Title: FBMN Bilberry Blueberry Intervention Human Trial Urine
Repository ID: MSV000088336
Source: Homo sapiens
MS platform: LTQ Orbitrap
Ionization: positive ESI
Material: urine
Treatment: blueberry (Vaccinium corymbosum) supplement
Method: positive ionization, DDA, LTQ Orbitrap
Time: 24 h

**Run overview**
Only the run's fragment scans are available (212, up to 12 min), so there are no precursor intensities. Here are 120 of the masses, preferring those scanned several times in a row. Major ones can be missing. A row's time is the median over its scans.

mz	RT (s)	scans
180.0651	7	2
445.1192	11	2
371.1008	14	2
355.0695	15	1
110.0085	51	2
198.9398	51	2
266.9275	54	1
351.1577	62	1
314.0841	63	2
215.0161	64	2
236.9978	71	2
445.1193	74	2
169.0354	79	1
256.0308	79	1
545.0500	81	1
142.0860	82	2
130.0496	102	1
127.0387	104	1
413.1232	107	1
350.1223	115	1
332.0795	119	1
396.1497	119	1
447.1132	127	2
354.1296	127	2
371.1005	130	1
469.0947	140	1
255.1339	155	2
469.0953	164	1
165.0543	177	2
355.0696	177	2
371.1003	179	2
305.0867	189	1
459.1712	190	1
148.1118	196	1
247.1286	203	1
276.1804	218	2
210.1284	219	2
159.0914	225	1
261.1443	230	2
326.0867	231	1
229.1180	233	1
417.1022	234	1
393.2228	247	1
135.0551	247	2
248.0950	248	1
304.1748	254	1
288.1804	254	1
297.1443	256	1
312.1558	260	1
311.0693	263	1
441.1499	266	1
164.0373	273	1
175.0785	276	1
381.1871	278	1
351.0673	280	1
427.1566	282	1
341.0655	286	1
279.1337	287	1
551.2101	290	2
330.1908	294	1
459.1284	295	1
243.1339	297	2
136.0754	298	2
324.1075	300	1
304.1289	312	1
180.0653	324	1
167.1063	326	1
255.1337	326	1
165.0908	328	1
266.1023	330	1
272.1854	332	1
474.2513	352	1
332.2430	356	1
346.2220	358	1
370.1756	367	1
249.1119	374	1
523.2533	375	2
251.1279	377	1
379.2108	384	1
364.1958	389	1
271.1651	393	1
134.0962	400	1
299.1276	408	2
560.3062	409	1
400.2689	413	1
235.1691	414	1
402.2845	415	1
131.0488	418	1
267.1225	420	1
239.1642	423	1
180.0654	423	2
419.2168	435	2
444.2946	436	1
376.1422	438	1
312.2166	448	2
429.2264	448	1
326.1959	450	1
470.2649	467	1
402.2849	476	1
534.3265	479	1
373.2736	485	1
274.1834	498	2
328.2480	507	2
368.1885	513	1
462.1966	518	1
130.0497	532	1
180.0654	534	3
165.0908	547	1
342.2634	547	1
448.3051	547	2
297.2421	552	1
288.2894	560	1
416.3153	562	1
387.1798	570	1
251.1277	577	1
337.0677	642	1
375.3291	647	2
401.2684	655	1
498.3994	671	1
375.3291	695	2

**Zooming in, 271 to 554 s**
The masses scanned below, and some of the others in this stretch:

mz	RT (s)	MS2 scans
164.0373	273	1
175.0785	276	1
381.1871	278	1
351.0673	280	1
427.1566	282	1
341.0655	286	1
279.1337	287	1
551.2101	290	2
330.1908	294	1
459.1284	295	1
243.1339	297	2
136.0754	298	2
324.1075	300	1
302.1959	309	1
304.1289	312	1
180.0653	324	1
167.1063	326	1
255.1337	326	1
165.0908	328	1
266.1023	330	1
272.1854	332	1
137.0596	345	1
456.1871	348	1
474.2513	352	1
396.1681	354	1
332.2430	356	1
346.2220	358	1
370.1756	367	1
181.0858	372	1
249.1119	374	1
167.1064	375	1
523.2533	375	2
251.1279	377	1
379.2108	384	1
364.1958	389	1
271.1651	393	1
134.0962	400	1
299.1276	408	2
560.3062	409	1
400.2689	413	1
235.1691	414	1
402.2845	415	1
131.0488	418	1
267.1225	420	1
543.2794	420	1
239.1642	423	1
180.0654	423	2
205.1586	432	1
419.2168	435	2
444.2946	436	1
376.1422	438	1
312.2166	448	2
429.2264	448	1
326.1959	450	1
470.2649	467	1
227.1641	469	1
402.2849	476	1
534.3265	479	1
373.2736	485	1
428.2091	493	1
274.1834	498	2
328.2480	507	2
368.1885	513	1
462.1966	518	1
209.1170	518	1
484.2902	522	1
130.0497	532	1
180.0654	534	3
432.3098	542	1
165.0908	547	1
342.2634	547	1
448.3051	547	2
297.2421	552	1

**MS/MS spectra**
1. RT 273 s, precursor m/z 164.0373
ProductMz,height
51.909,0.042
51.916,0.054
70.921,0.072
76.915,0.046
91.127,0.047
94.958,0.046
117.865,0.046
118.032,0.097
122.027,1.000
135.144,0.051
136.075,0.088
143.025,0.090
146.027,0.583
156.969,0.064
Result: C5H10NO3S+; most likely C5H9NO3S as [M+H]+. No structure assigned. Class: Carboxylic acids and derivatives. This scan alone may not settle the call.
Possible structures for C5H9NO3S [M+H]+ (probability): N-acetyl-l-cysteine, CC(=O)NC(CS)C(=O)O (0.34); none of these (0.66)
Assigned peaks: 118.032 C4H8NOS+; 122.027 C3H8NO2S+; 146.027 C5H8NO2S+

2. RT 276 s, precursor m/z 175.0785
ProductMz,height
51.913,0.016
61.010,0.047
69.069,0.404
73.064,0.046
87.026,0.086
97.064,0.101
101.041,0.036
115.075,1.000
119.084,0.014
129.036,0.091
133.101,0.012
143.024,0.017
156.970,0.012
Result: Composition C8H15O2S+; not identified further.
Assigned peaks: 61.010 C2H5S+; 69.069 C5H9+; 73.064 C4H9O+; 87.026 C4H7S+; 97.064 C6H9O+; 115.075 C6H11O2+; 129.036 C6H9OS+

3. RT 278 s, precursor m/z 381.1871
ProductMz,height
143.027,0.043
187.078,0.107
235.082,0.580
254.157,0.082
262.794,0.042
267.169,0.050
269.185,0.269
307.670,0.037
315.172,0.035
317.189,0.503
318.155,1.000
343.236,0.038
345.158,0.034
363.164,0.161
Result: Candidate ion formulas, none certain: C16H33N2O4S2+ 0.58. If right, neutral C16H32N2O4S2, [M+H]+. Assuming C16H33N2O4S2+: assigned ions: 318.155 C15H28NO2S2+, 317.189 C15H29N2O3S+, 269.185 C14H25N2O3+, 267.169 C14H23N2O3+, 254.157 C14H24NOS+, 235.082 C10H19O2S2+, 187.078 C9H15O2S+.

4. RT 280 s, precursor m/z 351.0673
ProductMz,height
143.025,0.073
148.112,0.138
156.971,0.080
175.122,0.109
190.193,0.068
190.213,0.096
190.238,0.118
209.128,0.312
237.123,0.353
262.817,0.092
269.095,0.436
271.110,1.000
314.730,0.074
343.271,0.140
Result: Best ion formula, uncertain: C12H19N2O6S2+.
Assigned peaks: 148.112 C10H14N+; 156.971 C4HN2O3S+; 175.122 C11H15N2+; 209.128 C11H17N2O2+; 237.123 C12H17N2O3+; 269.095 C12H17N2O3S+; 271.110 C12H19N2O3S+

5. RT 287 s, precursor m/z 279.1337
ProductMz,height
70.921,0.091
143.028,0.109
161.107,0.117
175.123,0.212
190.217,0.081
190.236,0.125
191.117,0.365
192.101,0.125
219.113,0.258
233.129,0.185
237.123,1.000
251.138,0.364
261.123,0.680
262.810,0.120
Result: C14H19N2O4+; most likely C14H18N2O4 as [M+H]+. No structure assigned.
Assigned peaks: 161.107 C10H13N2+; 175.123 C11H15N2+; 191.117 C11H15N2O+; 192.101 C11H14NO2+; 219.113 C12H15N2O2+; 233.129 C13H17N2O2+; 237.123 C12H17N2O3+; 251.138 C13H19N2O3+; 261.123 C14H17N2O3+

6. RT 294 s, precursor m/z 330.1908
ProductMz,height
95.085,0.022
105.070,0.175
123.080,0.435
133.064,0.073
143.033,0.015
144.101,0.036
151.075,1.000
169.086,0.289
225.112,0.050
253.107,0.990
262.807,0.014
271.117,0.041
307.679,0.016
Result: Composition C16H28NO6+; not identified further. Class: Fatty Acyls.
Assigned peaks: 105.070 C8H9+; 123.080 C8H11O+; 133.064 C9H9O+; 151.075 C9H11O2+; 169.086 C9H13O3+; 225.112 C12H17O4+; 253.107 C13H17O5+; 271.117 C13H19O6+

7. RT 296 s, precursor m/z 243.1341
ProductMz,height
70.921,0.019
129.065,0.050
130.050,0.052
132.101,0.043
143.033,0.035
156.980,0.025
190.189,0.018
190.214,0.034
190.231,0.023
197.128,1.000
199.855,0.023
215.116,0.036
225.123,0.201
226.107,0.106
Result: Tentative: PyroglutamylIsoleucine (C11H18N2O4, [M+H]+), CC(CC)C(NC(=O)C1CCC(=O)N1)C(=O)O, or a close isomer. (Organic acids and derivatives > Carboxylic acids and derivatives).
Assigned peaks: 129.065 C5H9N2O2+; 132.101 C6H14NO2+; 197.128 C10H17N2O2+; 225.123 C11H17N2O3+

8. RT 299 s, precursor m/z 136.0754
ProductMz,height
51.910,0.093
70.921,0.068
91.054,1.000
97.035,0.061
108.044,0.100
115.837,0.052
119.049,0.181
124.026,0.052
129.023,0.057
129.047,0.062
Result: Composition C8H10NO+; not identified further. This scan alone may not settle the call.
Assigned peaks: 91.054 C7H7+; 108.044 C6H6NO+; 119.049 C8H7O+

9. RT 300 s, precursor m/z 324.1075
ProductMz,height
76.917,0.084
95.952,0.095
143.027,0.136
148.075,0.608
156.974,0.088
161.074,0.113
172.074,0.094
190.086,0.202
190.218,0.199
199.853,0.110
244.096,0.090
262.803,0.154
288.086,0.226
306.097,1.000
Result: Composition C15H18NO7+; not identified further.
Assigned peaks: 148.075 C9H10NO+; 190.086 C11H12NO2+; 244.096 C14H14NO3+; 288.086 C15H14NO5+; 306.097 C15H16NO6+

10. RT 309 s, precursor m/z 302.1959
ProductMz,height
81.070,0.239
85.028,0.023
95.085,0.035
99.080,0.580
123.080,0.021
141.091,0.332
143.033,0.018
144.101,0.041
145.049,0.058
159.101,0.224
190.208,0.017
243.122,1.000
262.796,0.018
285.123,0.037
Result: Composition C15H28NO5+; not identified further.
Assigned peaks: 81.070 C6H9+; 99.080 C6H11O+; 141.091 C8H13O2+; 144.101 C7H14NO2+; 145.049 C6H9O4+; 159.101 C8H15O3+; 243.122 C12H19O5+

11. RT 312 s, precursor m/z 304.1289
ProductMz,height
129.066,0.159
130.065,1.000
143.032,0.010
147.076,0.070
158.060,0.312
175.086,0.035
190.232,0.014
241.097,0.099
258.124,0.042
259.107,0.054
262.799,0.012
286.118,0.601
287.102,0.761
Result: C15H18N3O4+; most likely C15H17N3O4 as [M+H]+. No structure assigned. Class: Carboxylic acids and derivatives.
Possible structures for C15H17N3O4 [M+H]+ (probability): indol-3-ylacetylglutamine, NC(=O)CCC(NC(=O)Cc1c[nH]c2ccccc12)C(=O)O (0.38); NC(=O)CCC(NC(=O)Cc1cc2ccccc2[nH]1)C(=O)O (0.04); none of these (0.58)
Assigned peaks: 129.066 C5H9N2O2+; 130.065 C9H8N+; 147.076 C5H11N2O3+; 158.060 C10H8NO+; 241.097 C14H13N2O2+; 258.124 C14H16N3O2+; 259.107 C14H15N2O3+; 286.118 C15H16N3O3+; 287.102 C15H15N2O4+

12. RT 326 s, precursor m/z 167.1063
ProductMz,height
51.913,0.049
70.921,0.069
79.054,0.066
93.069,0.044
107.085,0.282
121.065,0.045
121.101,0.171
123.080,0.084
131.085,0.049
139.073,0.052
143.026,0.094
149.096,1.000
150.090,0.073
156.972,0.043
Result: C10H15O2+; most likely C10H14O2 as [M+H]+. No structure assigned.
Assigned peaks: 79.054 C6H7+; 93.069 C7H9+; 107.085 C8H11+; 121.065 C8H9O+; 121.101 C9H13+; 123.080 C8H11O+; 131.085 C10H11+; 149.096 C10H13O+

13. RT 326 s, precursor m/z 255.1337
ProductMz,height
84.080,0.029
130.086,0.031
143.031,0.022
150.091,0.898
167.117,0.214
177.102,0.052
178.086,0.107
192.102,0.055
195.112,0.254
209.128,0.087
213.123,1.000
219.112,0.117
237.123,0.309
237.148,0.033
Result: C12H19N2O4+; most likely C12H18N2O4 as [M+H]+. No structure assigned. Class: Carboxylic acids and derivatives.
Possible structures for C12H18N2O4 [M+H]+ (probability): 2-acetamido-6-(5-oxo-2H-pyrrol-1-yl)hexanoic acid, CC(=O)NC(CCCCN1CC=CC1=O)C(=O)O (0.10); CC#CC(=O)NCCCCC(NC(C)=O)C(=O)O (in silico) (0.06); none of these (0.84)
Assigned peaks: 150.091 C9H12NO+; 167.117 C9H15N2O+; 177.102 C10H13N2O+; 178.086 C10H12NO2+; 192.102 C11H14NO2+; 195.112 C10H15N2O2+; 209.128 C11H17N2O2+; 213.123 C10H17N2O3+; 219.112 C12H15N2O2+; 237.123 C12H17N2O3+

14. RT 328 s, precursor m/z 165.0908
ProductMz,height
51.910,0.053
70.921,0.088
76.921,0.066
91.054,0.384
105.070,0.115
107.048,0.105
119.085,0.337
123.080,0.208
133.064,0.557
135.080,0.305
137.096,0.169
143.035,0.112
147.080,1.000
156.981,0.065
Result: C10H13O2+; most likely C10H12O2 as [M+H]+. No structure assigned.
Possible structures for C10H12O2 [M+H]+ (probability): 1-(2-methoxy-6-methylphenyl)ethanone, COc1cccc(C)c1C(C)=O (0.14); 1-(2-methoxy-3-methylphenyl)ethanone, COc1c(C)cccc1C(C)=O (0.08); 1-(2-methoxy-4-methylphenyl)ethanone, COc1cc(C)ccc1C(C)=O (0.03); none of these (0.75)
Assigned peaks: 91.054 C7H7+; 105.070 C8H9+; 107.048 C7H7O+; 119.085 C9H11+; 123.080 C8H11O+; 133.064 C9H9O+; 135.080 C9H11O+; 137.096 C9H13O+; 147.080 C10H11O+

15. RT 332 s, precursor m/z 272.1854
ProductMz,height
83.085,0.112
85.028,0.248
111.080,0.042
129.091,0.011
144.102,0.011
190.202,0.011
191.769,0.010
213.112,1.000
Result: Composition C14H26NO4+; not identified further. Class: Fatty Acyls.
Assigned peaks: 83.085 C6H11+; 85.028 C4H5O2+; 111.080 C7H11O+; 213.112 C11H17O4+

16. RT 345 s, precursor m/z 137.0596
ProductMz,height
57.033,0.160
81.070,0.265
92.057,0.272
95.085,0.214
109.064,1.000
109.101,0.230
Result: Composition C8H9O2+; not identified further.
Possible structures for C8H8O2 [M+H]+ (probability): Phenylacetic acid, O=C(O)Cc1ccccc1 (0.25); Anisaldehyde, COc1ccc(C=O)cc1 (0.09); 2,5-Dimethyl-1,4-benzoquinone, CC1=CC(=O)C(C)=CC1=O (0.05); CC1=C(C)C(=O)C=CC1=O (0.03); 2,6-Dimethylbenzoquinone, CC1=CC(=O)C=C(C)C1=O (0.03); none of these (0.55)
Assigned peaks: 57.033 C3H5O+; 81.070 C6H9+; 109.064 C7H9O+

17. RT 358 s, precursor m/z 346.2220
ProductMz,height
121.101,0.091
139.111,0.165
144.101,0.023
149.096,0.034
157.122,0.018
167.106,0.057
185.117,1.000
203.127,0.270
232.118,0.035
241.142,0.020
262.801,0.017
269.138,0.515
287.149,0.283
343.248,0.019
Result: Composition C17H32NO6+; not identified further.
Assigned peaks: 121.101 C9H13+; 139.111 C9H15O+; 167.106 C10H15O2+; 185.117 C10H17O3+; 203.127 C10H19O4+; 269.138 C14H21O5+; 287.149 C14H23O6+

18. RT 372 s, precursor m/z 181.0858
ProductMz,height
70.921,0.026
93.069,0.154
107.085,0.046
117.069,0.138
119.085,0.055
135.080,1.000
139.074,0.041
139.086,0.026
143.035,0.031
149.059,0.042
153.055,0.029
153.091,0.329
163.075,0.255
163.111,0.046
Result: C10H13O3+; most likely C10H12O3 as [M+H]+. No structure assigned.
Assigned peaks: 93.069 C7H9+; 107.085 C8H11+; 117.069 C9H9+; 119.085 C9H11+; 135.080 C9H11O+; 139.074 C8H11O2+; 149.059 C9H9O2+; 153.091 C9H13O2+; 163.075 C10H11O2+

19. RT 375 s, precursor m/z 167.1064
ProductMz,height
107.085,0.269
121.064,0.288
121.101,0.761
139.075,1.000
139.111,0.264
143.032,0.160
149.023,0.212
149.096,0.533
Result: C10H15O2+; most likely C10H14O2 as [M+H]+. No structure assigned.
Possible structures for C10H14O2 [M+H]+ (probability): 4-ethyl-4-hydroxy-3,5-dimethylcyclohexa-2,5-dien-1-one, CCC1(O)C(C)=CC(=O)C=C1C (0.15); Camphorquinone, CC12CCC(C(=O)C1=O)C2(C)C (0.04); 3a,6-dimethyl-3,4,5,7a-tetrahydro-1-benzofuran-2-one, CC1=CC2OC(=O)CC2(C)CC1 (0.03); none of these (0.78)
Assigned peaks: 107.085 C8H11+; 121.064 C8H9O+; 121.101 C9H13+; 139.075 C8H11O2+; 139.111 C9H15O+; 149.096 C10H13O+

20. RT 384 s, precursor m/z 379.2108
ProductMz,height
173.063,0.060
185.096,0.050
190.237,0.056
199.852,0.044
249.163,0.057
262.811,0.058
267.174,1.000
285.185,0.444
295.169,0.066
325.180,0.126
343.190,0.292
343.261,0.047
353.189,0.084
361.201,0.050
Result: C21H31O6+; most likely C21H30O6 as [M+H]+. No structure assigned. Class: Steroids and steroid derivatives.
Possible structures for C21H30O6 [M+H]+ (probability): 6-beta-Hydroxycortisol, CC12CCC(=O)C=C1C(O)CC1C2C(O)CC2(C)C1CCC2(O)C(=O)CO (0.24); 18-hydroxycortisol, CC12CCC(=O)C=C1CCC1C2C(O)CC2(CO)C1CCC2(O)C(=O)CO (0.17); CC12C=CC(=O)CC1(O)CCC1C2C(O)CC2(C)C1CCC2(O)C(=O)CO (0.08); CC12CCC(=O)C=C1CC(O)C1C2C(O)CC2(C)C1CCC2(O)C(=O)CO (0.07); CC12CCC(=O)C=C1CCC1C2C(O)CC2(C)C1CCC2(O)C(=O)C(O)O (0.05); none of these (0.39)
Assigned peaks: 185.096 C13H13O+; 249.163 C19H21+; 267.174 C19H23O+; 285.185 C19H25O2+; 295.169 C20H23O2+; 343.190 C21H27O4+; 361.201 C21H29O5+

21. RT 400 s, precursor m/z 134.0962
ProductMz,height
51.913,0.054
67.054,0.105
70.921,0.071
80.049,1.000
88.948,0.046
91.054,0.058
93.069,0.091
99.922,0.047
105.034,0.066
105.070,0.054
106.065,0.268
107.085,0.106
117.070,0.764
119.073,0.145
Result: Composition C9H12N+; not identified further.
Assigned peaks: 67.054 C5H7+; 80.049 C5H6N+; 91.054 C7H7+; 93.069 C7H9+; 105.070 C8H9+; 106.065 C7H8N+; 107.085 C8H11+; 117.070 C9H9+

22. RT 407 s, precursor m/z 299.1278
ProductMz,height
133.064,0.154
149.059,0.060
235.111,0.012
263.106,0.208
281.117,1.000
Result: Composition C18H19O4+; not identified further.
Assigned peaks: 133.064 C9H9O+; 149.059 C9H9O2+; 263.106 C18H15O2+; 281.117 C18H17O3+

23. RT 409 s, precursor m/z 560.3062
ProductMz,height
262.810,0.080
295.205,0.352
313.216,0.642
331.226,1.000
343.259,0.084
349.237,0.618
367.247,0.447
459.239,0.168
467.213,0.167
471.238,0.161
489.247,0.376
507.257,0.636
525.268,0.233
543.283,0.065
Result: C27H46NO11+; most likely C27H42O11 as [M+NH4]+. No structure assigned. Class: Steroids and steroid derivatives.
Possible structures for C27H42O11 [M+NH4]+ (probability): Cortolone-3-glucuronide, CC12CC(OC3OC(C(=O)O)C(O)C(O)C3O)CCC1CCC1C2C(=O)CC2(C)C1CCC2(O)C(O)CO (0.27); CC12CCC(O)CC1CCC1C2C(O)CC2(C)C1CCC2(O)C(=O)COC1OC(C(=O)O)C(O)C(O)C1O (0.12); CC12CCC(OC3OC(C(=O)O)C(O)C(O)C3O)CC1CCC1C2C(=O)CC2(C)C1CCC2(O)C(O)CO (0.10); CC12CC(=O)C(OC3OC(C(=O)O)C(O)C(O)C3O)CC1CCC1C2C(O)CC2(C)C1CCC2(O)CCO (0.03); none of these (0.48)
Assigned peaks: 295.205 C21H27O+; 331.226 C21H31O3+; 349.237 C21H33O4+; 367.247 C21H35O5+; 471.238 C27H35O7+; 489.247 C27H37O8+; 507.257 C27H39O9+; 525.268 C27H41O10+

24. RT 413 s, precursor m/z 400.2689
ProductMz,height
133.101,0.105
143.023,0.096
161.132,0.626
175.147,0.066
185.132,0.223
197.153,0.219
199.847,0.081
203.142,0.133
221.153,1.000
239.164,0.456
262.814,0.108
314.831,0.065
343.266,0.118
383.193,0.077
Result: Composition C21H38NO6+; not identified further. Class: Fatty Acyls.
Assigned peaks: 133.101 C10H13+; 161.132 C12H17+; 185.132 C14H17+; 197.153 C12H21O2+; 203.142 C14H19O+; 221.153 C14H21O2+; 239.164 C14H23O3+

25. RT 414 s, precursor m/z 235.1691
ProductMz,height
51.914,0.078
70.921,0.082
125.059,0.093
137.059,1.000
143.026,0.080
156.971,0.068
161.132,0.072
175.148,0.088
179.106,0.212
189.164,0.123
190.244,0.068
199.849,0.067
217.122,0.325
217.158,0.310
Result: Composition C15H23O2+; not identified further.
Assigned peaks: 125.059 C7H9O2+; 137.059 C8H9O2+; 161.132 C12H17+; 175.148 C13H19+; 179.106 C11H15O2+; 189.164 C14H21+; 217.158 C15H21O+

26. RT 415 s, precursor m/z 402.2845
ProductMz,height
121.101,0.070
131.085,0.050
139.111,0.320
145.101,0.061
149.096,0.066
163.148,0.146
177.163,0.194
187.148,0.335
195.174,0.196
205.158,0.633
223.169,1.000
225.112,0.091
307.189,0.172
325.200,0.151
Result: Composition C21H40NO6+; not identified further. Class: Fatty Acyls.
Assigned peaks: 121.101 C9H13+; 131.085 C10H11+; 139.111 C9H15O+; 145.101 C11H13+; 149.096 C10H13O+; 163.148 C12H19+; 177.163 C13H21+; 187.148 C14H19+; 195.174 C13H23O+; 205.158 C14H21O+; 223.169 C14H23O2+; 307.189 C18H27O4+; 325.200 C18H29O5+

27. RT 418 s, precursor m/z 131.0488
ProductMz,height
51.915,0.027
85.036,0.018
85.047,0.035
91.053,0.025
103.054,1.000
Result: Composition C9H7O+; not identified further.
Possible structures for C9H8O2 [M+H-H2O]+ (probability): Cinnamic acid, O=C(O)C=Cc1ccccc1 (0.10); none of these (0.90)
Assigned peaks: 103.054 C8H7+

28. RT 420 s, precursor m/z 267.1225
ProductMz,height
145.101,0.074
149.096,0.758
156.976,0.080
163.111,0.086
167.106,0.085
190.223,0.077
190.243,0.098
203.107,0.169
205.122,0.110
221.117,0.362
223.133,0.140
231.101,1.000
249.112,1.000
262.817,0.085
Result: C14H19O5+; most likely C14H18O5 as [M+H]+. No structure assigned.
Assigned peaks: 145.101 C11H13+; 149.096 C10H13O+; 163.111 C11H15O+; 167.106 C10H15O2+; 203.107 C13H15O2+; 205.122 C13H17O2+; 221.117 C13H17O3+; 223.133 C13H19O3+; 231.101 C14H15O3+; 249.112 C14H17O4+

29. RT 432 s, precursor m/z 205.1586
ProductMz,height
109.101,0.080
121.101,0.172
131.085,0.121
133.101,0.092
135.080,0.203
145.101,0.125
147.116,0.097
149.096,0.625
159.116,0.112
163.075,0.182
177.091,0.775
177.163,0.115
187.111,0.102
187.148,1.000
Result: Composition C14H21O+; not identified further.
Assigned peaks: 109.101 C8H13+; 121.101 C9H13+; 131.085 C10H11+; 133.101 C10H13+; 135.080 C9H11O+; 145.101 C11H13+; 147.116 C11H15+; 149.096 C10H13O+; 159.116 C12H15+; 177.163 C13H21+; 187.148 C14H19+

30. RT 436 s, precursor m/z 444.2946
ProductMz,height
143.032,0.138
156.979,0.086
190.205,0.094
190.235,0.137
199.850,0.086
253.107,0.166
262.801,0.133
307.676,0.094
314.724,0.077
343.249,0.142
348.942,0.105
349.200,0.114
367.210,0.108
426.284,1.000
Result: Best ion formula, uncertain: C23H42NO7+.
Assigned peaks: 343.249 C22H33NO2+•; 349.200 C20H29O5+; 367.210 C20H31O6+; 426.284 C23H40NO6+

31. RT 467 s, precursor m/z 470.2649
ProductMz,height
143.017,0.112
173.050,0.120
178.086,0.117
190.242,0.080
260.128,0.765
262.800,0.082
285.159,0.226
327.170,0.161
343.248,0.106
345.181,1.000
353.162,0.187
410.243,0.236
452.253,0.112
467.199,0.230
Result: Best ion formula, uncertain: C26H36N3O5+.
Assigned peaks: 178.086 C10H12NO2+; 260.128 C15H18NO3+; 285.159 C17H21N2O2+; 327.170 C19H23N2O3+; 345.181 C19H25N2O4+; 353.162 C21H23NO4+•; 410.243 C24H32N3O3+; 452.253 C26H34N3O4+

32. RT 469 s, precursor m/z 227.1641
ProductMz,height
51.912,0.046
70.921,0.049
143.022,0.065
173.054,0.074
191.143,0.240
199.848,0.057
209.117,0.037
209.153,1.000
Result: Composition C13H23O3+; not identified further.
Possible structures for C13H22O3 [M+H]+ (probability): CC12CCC(O)C(C)(C)C13CCC(C2)OO3 (0.13); Boscialin, CC(=O)C=CC1(O)C(C)CC(O)CC1(C)C (0.04); none of these (0.83)
Assigned peaks: 191.143 C13H19O+; 209.153 C13H21O2+

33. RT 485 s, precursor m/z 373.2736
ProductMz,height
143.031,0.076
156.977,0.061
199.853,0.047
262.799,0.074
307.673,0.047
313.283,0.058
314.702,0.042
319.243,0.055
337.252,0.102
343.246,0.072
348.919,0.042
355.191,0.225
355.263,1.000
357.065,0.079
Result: Composition C24H37O3+; not identified further. Class: Steroids and steroid derivatives.
Assigned peaks: 337.252 C24H33O+; 355.263 C24H35O2+

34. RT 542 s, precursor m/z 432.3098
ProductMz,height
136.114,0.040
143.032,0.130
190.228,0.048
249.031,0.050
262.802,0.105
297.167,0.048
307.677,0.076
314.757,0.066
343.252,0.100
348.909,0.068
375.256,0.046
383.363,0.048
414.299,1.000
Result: Composition C26H42NO4+; not identified further.
Assigned peaks: 414.299 C26H40NO3+

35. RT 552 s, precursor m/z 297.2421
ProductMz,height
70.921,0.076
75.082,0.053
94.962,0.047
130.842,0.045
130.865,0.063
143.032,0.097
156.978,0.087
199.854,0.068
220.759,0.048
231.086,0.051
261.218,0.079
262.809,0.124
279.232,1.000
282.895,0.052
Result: C18H33O3+; most likely C18H32O3 as [M+H]+. No structure assigned.
Assigned peaks: 279.232 C18H31O2+

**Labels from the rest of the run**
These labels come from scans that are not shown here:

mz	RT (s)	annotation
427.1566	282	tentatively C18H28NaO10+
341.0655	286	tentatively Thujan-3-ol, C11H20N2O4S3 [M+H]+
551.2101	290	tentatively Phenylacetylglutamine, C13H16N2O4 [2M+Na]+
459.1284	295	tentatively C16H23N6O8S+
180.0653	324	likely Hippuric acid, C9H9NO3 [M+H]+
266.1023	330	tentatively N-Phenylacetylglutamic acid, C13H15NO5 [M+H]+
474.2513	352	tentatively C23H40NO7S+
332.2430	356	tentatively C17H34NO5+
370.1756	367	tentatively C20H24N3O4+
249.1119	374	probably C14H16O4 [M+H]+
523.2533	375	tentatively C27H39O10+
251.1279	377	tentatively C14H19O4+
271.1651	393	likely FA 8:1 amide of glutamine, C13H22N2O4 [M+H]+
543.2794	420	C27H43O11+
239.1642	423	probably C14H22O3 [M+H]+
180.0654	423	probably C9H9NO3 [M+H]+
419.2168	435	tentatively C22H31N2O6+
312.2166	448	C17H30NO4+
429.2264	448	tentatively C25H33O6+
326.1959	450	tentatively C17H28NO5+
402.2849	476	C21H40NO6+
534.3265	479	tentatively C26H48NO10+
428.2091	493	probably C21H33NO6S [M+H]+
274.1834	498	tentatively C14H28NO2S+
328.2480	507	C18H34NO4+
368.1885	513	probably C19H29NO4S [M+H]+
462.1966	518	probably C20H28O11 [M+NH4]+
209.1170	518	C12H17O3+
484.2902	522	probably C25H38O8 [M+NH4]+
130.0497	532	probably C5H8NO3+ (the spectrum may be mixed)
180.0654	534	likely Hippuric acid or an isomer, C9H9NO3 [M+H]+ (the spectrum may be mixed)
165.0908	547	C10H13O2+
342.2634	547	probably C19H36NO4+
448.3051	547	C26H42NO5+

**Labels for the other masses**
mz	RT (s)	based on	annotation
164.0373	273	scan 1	probably C5H9NO3S [M+H]+
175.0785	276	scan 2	C8H15O2S+
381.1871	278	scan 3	unlabelled
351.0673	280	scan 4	tentatively C12H19N2O6S2+
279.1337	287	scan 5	probably C14H18N2O4 [M+H]+
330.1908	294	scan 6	C16H28NO6+
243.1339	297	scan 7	tentatively PyroglutamylIsoleucine or an isomer, C11H18N2O4 [M+H]+
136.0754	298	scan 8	probably C8H10NO+
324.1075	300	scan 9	C15H18NO7+
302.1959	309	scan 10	C15H28NO5+
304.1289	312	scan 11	probably C15H17N3O4 [M+H]+
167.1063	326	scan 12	probably C10H14O2 [M+H]+
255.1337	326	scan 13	probably C12H18N2O4 [M+H]+
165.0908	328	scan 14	probably C10H12O2 [M+H]+
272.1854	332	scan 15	C14H26NO4+
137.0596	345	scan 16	C8H9O2+
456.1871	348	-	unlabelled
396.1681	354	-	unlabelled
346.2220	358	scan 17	C17H32NO6+
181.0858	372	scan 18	probably C10H12O3 [M+H]+
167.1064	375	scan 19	probably C10H14O2 [M+H]+
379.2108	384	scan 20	probably C21H30O6 [M+H]+
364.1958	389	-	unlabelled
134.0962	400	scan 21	C9H12N+
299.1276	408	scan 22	C18H19O4+
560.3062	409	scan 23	probably C27H42O11 [M+NH4]+
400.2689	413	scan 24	C21H38NO6+
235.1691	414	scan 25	C15H23O2+
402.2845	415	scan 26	C21H40NO6+
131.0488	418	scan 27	C9H7O+
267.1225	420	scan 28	probably C14H18O5 [M+H]+
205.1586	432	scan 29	C14H21O+
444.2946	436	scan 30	tentatively C23H42NO7+
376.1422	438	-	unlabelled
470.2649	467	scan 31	tentatively C26H36N3O5+
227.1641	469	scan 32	C13H23O3+
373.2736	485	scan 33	C24H37O3+
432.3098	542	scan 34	C26H42NO4+
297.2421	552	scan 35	probably C18H32O3 [M+H]+